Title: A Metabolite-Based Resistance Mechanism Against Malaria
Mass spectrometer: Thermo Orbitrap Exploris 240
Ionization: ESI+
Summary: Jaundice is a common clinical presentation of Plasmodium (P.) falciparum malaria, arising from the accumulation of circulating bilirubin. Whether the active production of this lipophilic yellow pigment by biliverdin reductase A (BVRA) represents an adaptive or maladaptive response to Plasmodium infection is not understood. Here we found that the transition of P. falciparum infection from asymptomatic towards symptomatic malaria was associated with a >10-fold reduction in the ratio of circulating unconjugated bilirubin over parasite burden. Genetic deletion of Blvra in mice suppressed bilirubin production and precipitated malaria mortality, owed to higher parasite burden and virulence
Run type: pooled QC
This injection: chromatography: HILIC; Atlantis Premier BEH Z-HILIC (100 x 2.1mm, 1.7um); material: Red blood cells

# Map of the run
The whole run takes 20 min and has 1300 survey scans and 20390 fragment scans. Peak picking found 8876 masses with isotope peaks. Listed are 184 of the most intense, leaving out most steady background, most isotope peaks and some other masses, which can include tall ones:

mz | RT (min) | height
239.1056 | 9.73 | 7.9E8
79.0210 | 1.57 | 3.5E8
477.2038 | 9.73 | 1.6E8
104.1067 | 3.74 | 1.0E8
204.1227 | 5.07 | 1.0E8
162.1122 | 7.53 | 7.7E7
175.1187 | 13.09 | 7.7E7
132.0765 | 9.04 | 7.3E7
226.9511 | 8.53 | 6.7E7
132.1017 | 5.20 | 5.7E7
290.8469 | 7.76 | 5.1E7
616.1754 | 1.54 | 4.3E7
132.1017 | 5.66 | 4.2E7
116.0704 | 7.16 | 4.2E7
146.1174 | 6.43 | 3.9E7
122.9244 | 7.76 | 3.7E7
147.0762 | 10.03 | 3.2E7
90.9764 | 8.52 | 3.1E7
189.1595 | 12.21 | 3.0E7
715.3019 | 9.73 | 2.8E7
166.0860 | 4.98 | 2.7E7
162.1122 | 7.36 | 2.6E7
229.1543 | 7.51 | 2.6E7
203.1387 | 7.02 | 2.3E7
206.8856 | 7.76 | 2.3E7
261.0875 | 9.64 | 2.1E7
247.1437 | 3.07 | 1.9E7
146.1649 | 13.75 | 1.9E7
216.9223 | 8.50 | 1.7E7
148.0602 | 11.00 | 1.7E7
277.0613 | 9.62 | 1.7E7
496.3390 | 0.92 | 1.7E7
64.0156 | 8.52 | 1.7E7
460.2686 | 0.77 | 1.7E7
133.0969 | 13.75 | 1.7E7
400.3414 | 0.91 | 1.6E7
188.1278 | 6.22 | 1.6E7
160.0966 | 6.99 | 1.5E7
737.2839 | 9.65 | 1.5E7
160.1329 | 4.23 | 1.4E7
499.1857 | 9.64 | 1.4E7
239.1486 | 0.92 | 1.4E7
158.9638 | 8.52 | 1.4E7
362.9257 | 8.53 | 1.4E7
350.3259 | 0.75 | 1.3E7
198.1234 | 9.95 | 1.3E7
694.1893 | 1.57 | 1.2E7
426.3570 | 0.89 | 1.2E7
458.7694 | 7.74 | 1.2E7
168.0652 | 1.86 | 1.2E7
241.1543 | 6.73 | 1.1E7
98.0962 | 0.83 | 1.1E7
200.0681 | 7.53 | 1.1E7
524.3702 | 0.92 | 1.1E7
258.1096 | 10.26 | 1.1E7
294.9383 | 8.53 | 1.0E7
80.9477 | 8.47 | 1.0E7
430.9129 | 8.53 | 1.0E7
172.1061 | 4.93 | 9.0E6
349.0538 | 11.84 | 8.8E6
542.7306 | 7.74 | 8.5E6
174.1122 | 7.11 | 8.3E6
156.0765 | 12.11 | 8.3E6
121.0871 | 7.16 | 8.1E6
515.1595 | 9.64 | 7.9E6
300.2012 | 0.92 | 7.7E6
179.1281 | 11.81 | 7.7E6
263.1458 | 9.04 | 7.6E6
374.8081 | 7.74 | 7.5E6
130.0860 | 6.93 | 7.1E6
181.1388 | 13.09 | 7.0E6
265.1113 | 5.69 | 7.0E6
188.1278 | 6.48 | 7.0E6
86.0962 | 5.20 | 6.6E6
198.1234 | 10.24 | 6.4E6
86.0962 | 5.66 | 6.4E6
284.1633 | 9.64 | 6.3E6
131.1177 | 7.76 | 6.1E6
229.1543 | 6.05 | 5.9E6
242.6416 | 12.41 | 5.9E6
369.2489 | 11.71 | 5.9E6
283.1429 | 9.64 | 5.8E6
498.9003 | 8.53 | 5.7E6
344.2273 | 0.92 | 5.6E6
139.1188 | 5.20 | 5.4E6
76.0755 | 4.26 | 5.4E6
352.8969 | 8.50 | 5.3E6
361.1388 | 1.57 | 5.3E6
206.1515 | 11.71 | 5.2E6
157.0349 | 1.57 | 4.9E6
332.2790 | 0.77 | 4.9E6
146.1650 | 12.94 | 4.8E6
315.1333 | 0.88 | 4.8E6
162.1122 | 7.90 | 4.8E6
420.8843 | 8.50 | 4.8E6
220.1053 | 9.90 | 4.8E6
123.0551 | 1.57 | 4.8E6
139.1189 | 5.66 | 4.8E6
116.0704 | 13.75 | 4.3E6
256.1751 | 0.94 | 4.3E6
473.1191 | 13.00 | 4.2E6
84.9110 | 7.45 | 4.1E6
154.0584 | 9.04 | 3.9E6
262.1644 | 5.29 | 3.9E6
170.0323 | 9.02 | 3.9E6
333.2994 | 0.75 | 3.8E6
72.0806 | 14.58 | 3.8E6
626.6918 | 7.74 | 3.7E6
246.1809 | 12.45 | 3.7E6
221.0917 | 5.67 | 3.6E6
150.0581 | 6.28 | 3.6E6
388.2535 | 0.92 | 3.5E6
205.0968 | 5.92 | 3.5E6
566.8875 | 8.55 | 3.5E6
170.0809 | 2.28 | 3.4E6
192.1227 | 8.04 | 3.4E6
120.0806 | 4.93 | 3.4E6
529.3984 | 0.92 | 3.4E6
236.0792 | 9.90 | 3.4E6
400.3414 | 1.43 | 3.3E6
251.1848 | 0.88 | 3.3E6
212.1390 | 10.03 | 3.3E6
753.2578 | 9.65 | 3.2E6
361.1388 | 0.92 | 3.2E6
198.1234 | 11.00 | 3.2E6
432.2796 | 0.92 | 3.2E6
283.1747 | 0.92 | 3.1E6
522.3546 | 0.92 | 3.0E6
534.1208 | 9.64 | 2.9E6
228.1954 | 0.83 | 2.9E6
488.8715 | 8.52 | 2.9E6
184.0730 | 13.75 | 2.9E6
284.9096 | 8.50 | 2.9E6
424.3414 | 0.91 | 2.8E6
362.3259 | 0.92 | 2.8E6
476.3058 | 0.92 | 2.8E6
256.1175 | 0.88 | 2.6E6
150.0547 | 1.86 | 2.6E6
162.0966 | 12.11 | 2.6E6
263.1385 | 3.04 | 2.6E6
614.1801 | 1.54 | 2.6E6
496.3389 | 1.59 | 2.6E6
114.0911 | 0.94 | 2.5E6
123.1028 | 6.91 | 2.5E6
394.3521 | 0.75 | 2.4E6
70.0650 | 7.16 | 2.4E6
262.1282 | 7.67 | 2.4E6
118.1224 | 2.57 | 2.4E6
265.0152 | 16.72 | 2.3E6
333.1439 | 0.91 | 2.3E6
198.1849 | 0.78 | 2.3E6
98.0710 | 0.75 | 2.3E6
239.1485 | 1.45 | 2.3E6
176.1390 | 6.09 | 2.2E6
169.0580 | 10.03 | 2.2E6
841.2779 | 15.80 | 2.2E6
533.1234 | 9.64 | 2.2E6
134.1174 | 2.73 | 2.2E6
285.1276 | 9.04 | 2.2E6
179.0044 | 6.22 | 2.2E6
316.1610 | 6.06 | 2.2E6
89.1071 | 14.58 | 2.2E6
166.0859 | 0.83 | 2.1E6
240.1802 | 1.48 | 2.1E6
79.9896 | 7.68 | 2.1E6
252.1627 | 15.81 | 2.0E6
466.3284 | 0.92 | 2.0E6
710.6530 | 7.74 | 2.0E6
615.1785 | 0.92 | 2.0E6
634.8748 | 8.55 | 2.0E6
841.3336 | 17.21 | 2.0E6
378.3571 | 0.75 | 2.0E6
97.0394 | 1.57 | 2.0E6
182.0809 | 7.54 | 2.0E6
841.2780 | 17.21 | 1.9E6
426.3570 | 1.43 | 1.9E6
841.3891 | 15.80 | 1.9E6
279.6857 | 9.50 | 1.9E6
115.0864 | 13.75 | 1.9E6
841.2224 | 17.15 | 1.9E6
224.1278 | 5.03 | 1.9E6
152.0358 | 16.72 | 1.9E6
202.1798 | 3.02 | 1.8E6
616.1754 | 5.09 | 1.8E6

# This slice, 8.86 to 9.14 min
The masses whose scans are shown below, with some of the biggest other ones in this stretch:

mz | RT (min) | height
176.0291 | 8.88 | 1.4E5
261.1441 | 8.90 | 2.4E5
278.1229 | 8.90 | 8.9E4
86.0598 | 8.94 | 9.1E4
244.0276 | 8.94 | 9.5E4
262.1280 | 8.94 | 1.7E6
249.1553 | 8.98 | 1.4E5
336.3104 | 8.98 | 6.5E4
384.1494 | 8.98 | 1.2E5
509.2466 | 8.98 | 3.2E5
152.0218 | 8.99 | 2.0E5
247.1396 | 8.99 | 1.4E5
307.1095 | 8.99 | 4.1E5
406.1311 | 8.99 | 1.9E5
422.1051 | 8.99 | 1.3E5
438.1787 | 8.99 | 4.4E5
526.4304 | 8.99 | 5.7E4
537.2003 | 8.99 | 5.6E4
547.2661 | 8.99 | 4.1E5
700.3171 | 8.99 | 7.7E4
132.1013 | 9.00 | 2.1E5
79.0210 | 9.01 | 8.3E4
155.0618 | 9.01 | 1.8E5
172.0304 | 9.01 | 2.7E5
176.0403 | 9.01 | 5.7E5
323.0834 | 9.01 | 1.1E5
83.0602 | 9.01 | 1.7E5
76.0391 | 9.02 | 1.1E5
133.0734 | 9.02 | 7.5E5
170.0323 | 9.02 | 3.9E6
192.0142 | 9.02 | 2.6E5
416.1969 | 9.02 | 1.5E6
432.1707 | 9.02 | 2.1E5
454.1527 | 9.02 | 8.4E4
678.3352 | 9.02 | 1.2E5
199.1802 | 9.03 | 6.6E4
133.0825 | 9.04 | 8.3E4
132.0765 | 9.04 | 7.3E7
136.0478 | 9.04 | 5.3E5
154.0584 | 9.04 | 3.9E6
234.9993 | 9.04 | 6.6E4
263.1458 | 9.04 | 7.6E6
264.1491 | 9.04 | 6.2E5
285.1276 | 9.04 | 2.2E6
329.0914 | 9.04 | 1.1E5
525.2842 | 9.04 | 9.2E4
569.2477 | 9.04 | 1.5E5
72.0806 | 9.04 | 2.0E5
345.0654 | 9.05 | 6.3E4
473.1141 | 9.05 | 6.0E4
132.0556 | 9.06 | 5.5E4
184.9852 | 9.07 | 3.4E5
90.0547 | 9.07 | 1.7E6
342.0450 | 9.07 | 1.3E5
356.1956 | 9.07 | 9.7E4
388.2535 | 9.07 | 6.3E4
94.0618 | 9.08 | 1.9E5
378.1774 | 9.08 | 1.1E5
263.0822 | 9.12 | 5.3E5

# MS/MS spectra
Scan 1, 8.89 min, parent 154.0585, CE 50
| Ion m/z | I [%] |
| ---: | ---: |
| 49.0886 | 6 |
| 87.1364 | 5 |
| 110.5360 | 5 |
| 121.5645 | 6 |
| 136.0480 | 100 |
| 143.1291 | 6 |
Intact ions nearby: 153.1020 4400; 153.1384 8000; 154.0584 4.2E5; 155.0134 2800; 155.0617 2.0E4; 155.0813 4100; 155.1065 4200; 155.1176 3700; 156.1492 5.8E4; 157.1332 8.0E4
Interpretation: Ion C4H9N3NaO2+, likely [M+Na]+ of C4H9N3O2; structure open. A better scan would help confirm this.
Annotated peaks: 136.0480: C4H7N3NaO+
Structure candidates for C4H9N3O2 [M+Na]+, most likely first: Creatine, CN(CC(=O)O)C(=N)N (0.33); 3-Guanidinopropionic acid, NC(N)=NCCC(=O)O (0.04); something else (0.63)

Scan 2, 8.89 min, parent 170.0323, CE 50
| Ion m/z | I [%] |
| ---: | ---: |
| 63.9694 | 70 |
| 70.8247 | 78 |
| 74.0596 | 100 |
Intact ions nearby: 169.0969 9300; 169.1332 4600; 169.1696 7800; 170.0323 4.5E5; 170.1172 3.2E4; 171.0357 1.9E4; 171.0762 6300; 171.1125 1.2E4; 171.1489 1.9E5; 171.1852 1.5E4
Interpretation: Elutes with scan 1, and together they fit one molecule, C4H9N3O2, as [M+Na]+ there and [M+K]+ here. The ion is then C4H9KN3O2+.

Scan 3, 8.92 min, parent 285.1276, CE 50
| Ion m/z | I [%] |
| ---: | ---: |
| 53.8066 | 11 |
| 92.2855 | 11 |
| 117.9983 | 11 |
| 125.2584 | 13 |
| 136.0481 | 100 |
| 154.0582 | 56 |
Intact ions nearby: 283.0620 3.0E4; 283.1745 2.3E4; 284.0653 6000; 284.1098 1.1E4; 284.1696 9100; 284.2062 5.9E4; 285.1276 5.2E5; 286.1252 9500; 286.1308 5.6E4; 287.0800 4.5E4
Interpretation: Elutes with scan 1, and the two masses fit one molecule, C4H9N3O2, as [M+Na]+ there and [2M+Na]+ here. [2M+Na]+ of C4H9N3O2; best candidate, uncertain: Creatine, CN(CC(=O)O)C(=N)N. Another ion of the same compound would help confirm this.
Annotated peaks: 154.0582: C4H9N3NaO2+; 136.0481: C4H7N3NaO+

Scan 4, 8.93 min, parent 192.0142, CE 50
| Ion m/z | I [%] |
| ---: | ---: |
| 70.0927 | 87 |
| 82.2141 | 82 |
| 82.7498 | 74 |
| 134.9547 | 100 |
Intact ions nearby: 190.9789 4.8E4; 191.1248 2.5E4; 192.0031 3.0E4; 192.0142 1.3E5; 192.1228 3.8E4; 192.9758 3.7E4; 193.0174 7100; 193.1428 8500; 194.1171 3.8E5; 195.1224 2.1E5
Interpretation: Tentative composition C4H8KN3NaO2+. Another ion of the same compound would help confirm this. Some main peaks are unassigned, so the spectrum may be mixed.

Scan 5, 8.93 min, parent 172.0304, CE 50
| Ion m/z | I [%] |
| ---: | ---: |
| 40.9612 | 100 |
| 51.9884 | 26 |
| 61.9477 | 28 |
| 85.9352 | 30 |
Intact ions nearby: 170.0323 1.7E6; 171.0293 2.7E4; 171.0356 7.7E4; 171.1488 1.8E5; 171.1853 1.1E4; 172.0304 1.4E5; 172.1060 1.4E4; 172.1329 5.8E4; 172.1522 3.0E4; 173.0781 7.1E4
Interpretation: Reads as inorganic or metal-containing ion.

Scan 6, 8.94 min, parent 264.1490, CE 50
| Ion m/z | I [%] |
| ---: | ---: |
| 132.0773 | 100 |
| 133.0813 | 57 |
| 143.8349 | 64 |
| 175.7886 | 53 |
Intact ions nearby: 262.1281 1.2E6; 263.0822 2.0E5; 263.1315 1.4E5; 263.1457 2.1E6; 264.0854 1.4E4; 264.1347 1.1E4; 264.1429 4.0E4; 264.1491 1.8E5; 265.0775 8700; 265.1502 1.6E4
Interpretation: Composition C8H19N6O4+; not identified further. The selected precursor is its M+1 isotope peak.

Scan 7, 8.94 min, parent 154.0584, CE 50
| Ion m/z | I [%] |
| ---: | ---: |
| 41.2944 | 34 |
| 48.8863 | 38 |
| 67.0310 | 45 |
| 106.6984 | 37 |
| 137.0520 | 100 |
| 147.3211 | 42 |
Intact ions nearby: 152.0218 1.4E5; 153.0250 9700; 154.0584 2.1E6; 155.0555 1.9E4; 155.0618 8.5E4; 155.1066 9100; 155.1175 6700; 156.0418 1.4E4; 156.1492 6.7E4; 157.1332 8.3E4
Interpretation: Comes out with scan 3, and together they fit one molecule, C4H9N3O2, as [2M+Na]+ there and [M+Na]+ here. That would make the ion C4H9N3NaO2+.

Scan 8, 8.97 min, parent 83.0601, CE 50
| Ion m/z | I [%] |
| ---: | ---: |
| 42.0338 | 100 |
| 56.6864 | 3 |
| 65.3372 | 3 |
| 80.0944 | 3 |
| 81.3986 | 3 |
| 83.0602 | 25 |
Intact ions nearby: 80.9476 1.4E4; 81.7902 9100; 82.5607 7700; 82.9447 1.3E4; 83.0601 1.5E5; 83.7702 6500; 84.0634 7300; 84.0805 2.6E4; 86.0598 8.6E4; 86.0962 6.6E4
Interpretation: Composition C4H7N2+; not identified further. A better scan would help confirm this.
Annotated peaks: 83.0602: precursor; 42.0338: C2H4N+

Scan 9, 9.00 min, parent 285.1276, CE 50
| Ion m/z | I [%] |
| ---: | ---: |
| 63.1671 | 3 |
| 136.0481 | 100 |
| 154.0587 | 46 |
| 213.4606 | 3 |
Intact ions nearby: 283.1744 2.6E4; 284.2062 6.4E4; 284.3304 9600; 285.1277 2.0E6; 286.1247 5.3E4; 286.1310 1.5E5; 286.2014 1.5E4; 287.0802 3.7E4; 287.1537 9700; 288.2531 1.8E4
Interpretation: Elutes with scan 1, and together they fit one molecule, C4H9N3O2, as [M+Na]+ there and [2M+Na]+ here. So this ion is probably C8H18N6NaO4+.
Annotated peaks: 154.0587: C4H9N3NaO2+; 136.0481: C4H7N3NaO+
Structure candidates for C4H9N3O2 [2M+Na]+, most likely first: 3-Guanidinopropionic acid, NC(N)=NCCC(=O)O (0.23); something else (0.77)

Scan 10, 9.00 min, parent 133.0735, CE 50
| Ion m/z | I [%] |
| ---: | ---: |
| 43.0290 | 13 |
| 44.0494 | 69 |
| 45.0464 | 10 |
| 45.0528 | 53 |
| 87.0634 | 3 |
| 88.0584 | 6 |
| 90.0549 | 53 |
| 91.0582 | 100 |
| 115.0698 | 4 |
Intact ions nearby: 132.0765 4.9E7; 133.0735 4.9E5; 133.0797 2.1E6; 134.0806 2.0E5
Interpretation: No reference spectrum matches. No formula scored well. Low-mass fragments fit 90.0549 C3H8NO2+, 44.0494 C2H6N+. The spectrum may be mixed.

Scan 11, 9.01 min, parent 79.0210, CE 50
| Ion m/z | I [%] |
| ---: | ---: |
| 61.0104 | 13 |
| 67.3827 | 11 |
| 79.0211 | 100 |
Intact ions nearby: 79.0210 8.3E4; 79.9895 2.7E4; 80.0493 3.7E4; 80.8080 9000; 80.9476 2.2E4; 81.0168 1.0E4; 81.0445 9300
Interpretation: Ion C2H7OS+, likely [M+H]+ of C2H6OS; structure open. A better scan would help confirm this.
Annotated peaks: 79.0211: precursor; 61.0104: C2H5S+
Structure candidates for C2H6OS [M+H]+, most likely first: Dimethyl sulfoxide, C[S+](C)[O-] (0.33); 2-Mercaptoethanol, OCCS (0.07); 1-sulfanylethanol, CC(O)S (0.06); something else (0.54)

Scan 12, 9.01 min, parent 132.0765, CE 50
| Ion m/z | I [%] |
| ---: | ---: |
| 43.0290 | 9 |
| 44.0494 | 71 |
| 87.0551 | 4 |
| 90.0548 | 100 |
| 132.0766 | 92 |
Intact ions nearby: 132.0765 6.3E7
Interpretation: Elutes with scan 3, and the two masses fit one molecule, C4H9N3O2, as [2M+Na]+ there and [M+H]+ here. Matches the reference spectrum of Creatine. Formula C4H9N3O2, ion [M+H]+, structure CN(CC(=O)O)C(=N)N. Stereochemistry is not determined.
Annotated peaks: 132.0766: precursor; 90.0548: C3H8NO2+; 87.0551: C3H7N2O+; 44.0494: C2H6N+

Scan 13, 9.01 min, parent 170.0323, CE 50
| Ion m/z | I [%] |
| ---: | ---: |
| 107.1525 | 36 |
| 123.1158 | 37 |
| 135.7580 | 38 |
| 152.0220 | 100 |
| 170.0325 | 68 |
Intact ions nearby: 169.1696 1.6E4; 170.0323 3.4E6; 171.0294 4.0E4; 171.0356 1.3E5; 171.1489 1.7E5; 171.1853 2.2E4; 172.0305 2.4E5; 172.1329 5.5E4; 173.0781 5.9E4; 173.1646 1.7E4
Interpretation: Comes out with scan 12, and together they fit one molecule, C4H9N3O2, as [M+H]+ there and [M+K]+ here. That would make the ion C4H9KN3O2+.

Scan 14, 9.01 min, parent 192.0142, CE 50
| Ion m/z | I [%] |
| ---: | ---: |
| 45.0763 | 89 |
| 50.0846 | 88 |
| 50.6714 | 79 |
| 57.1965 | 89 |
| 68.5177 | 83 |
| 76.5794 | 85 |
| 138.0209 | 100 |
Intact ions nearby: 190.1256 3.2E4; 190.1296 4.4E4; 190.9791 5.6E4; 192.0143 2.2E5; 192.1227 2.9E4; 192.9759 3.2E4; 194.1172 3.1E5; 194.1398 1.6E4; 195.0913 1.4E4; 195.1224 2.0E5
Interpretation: Tentative composition C4H8KN3NaO2+. Another ion of the same compound would help confirm this. Some main peaks are unassigned, so the spectrum may be mixed.

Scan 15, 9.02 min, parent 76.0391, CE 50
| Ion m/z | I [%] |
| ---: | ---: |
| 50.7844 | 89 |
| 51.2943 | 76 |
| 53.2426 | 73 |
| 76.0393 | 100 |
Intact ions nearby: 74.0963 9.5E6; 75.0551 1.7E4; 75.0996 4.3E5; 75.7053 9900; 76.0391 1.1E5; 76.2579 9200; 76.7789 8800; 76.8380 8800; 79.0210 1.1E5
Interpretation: Tentative composition C2H6NO2+. A better scan would help confirm this. Some main peaks are unassigned, so the spectrum may be mixed.

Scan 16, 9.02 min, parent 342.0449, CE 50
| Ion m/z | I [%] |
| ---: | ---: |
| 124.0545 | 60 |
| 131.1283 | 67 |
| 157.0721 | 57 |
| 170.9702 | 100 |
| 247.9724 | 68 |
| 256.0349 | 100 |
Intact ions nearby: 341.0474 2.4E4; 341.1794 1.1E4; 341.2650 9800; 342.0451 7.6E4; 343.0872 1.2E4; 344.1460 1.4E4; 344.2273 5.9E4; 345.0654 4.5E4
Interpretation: Reads as inorganic or metal-containing ion. A better scan would help confirm this.

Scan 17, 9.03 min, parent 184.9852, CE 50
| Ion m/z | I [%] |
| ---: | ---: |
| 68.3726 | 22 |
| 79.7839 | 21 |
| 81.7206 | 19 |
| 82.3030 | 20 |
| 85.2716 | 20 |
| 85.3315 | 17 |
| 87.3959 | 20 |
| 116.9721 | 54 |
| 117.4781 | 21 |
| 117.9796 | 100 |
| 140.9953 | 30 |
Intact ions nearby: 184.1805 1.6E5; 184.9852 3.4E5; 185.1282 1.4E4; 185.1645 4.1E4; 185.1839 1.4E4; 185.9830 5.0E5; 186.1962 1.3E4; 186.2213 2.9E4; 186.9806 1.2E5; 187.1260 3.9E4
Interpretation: Reads as inorganic or metal-containing ion. A better scan would help confirm this.

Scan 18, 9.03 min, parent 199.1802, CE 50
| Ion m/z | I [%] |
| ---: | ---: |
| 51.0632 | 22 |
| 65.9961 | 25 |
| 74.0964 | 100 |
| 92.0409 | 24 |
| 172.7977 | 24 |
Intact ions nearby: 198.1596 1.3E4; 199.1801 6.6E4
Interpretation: Tentative composition C11H23N2O+.
Annotated peaks: 74.0964: C4H12N+
Structure candidates for C11H22N2O [M+H]+, most likely first: 1-butyl-3-cyclohexylurea, CCCCNC(=O)NC1CCCCC1 (0.10); something else (0.90)

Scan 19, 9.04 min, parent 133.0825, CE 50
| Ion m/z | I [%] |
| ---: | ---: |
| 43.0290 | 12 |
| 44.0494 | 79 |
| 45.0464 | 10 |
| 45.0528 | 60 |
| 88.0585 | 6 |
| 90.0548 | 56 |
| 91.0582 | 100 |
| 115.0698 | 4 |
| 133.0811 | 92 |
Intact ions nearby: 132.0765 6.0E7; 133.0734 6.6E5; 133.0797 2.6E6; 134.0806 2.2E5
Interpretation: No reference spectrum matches. No formula scored well. Low-mass fragments fit 90.0548 C3H8NO2+.

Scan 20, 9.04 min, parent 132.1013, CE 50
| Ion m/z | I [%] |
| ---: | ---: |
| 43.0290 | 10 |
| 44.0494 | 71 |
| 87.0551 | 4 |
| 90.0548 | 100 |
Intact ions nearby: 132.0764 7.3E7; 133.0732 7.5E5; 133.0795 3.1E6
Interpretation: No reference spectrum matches. No formula scored well. Neutral losses: C3H6 to 90.0548. Low-mass fragments fit 90.0548 C3H8NO2+, 44.0494 C2H6N+. The spectrum may be mixed.

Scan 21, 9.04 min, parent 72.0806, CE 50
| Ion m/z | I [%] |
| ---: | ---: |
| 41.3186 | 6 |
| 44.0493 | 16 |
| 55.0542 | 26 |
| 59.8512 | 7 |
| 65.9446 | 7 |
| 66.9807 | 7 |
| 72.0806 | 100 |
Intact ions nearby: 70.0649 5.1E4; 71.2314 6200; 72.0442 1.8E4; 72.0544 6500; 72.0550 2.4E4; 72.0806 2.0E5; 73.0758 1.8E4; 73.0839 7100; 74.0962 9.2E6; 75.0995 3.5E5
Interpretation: Ion C4H10N+, likely [M+H]+ of C4H9N; structure open.
Annotated peaks: 72.0806: precursor; 55.0542: C4H7+; 44.0493: C2H6N+
Structure candidates for C4H9N [M+H]+, most likely first: Pyrrolidine, C1CCNC1 (0.18); something else (0.82)

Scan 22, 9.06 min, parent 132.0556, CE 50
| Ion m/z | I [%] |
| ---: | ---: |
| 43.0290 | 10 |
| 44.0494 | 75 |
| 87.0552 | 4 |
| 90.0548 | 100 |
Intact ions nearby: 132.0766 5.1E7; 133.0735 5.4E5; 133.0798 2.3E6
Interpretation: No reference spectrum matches. No formula scored well. Low-mass fragments fit 44.0494 C2H6N+. The spectrum may be mixed.

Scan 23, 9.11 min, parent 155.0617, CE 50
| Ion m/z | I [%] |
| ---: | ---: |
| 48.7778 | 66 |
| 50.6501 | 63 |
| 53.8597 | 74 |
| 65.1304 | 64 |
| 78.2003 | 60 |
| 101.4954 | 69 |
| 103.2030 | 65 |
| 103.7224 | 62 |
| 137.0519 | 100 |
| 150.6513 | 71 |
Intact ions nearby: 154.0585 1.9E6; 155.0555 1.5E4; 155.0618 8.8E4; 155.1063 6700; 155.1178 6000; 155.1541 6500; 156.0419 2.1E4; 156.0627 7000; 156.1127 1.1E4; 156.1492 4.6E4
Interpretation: Composition C4H9N3NaO2+; not identified further. The selected precursor is its M+1 isotope peak.

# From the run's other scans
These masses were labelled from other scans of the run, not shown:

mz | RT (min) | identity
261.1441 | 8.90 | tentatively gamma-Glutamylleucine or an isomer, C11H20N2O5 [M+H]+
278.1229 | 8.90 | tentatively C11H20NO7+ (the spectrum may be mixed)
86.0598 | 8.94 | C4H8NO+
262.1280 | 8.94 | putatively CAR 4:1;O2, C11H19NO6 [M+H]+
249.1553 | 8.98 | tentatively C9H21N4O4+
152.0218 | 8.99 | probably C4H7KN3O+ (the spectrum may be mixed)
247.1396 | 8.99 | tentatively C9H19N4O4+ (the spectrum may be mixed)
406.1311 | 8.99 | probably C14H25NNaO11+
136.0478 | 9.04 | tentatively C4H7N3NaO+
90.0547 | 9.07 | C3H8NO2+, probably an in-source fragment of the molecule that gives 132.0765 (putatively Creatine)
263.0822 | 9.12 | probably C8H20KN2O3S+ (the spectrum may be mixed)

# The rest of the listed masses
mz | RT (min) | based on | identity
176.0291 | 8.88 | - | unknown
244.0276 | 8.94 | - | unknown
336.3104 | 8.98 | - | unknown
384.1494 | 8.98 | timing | probably [M+H]+ of the molecule that gives 406.1311 (C14H25NO11)
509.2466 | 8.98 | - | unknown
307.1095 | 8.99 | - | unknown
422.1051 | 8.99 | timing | probably [M+K]+ of the molecule that gives 406.1311 (C14H25NO11)
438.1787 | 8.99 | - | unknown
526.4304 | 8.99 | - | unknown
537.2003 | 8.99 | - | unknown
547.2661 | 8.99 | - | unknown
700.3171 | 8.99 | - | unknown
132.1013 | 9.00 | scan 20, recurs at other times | unknown (perhaps background, or a peak's tail)
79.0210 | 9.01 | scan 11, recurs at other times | probably C2H6OS [M+H]+ (perhaps background, or a peak's tail)
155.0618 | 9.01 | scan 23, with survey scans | probably an isotope peak of 154.0584
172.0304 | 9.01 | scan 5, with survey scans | probably an isotope peak of 170.0323
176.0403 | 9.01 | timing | probably [M+2Na-H]+ of the molecule that gives 132.0765 (putatively Creatine)
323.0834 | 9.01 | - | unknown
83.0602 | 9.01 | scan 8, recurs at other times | probably C4H7N2+ (perhaps background, or a peak's tail)
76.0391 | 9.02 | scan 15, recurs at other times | tentatively C2H6NO2+ (the spectrum may be mixed) (perhaps background, or a peak's tail)
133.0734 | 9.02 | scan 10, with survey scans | probably an isotope peak of 132.0765
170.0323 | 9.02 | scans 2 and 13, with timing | probably [M+K]+ of the molecule that gives 132.0765 (putatively Creatine)
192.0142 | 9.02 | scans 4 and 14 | tentatively C4H8KN3NaO2+ (the spectrum may be mixed)
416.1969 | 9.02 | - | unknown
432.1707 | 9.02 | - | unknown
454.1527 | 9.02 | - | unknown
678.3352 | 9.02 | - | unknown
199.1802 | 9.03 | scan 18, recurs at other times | tentatively C11H23N2O+ (perhaps background, or a peak's tail)
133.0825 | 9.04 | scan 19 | unknown
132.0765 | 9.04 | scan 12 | putatively Creatine, C4H9N3O2 [M+H]+
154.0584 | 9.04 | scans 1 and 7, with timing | probably [M+Na]+ of the molecule that gives 132.0765 (putatively Creatine)
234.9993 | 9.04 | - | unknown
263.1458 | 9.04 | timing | probably [2M+H]+ of the molecule that gives 132.0765 (putatively Creatine)
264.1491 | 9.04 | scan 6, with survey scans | probably an isotope peak of 263.1458
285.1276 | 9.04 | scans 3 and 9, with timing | probably [2M+Na]+ of the molecule that gives 132.0765 (putatively Creatine)
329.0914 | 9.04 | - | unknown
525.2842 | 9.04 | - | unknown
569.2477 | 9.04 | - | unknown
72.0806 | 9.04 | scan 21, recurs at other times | probably C4H9N [M+H]+ (perhaps background, or a peak's tail)
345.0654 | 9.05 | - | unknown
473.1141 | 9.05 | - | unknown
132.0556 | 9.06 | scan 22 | unknown
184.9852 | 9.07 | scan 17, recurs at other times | probably an inorganic or metal-containing ion (perhaps background, or a peak's tail)
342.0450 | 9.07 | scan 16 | probably an inorganic or metal-containing ion
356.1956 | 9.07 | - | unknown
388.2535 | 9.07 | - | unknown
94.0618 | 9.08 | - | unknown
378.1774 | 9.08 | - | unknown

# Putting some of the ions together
- At 8.99 min, 3 masses probably come from one molecule, C14H25NO11: 406.1311 [M+Na]+, 384.1494 [M+H]+ and 422.1051 [M+K]+.
- At 9.04 min, 7 masses probably come from one molecule, putatively Creatine (C4H9N3O2): 132.0765 [M+H]+, 154.0584 [M+Na]+, 170.0323 [M+K]+, 176.0403 [M+2Na-H]+, 263.1458 [2M+H]+, 285.1276 [2M+Na]+ and 90.0547 fragment.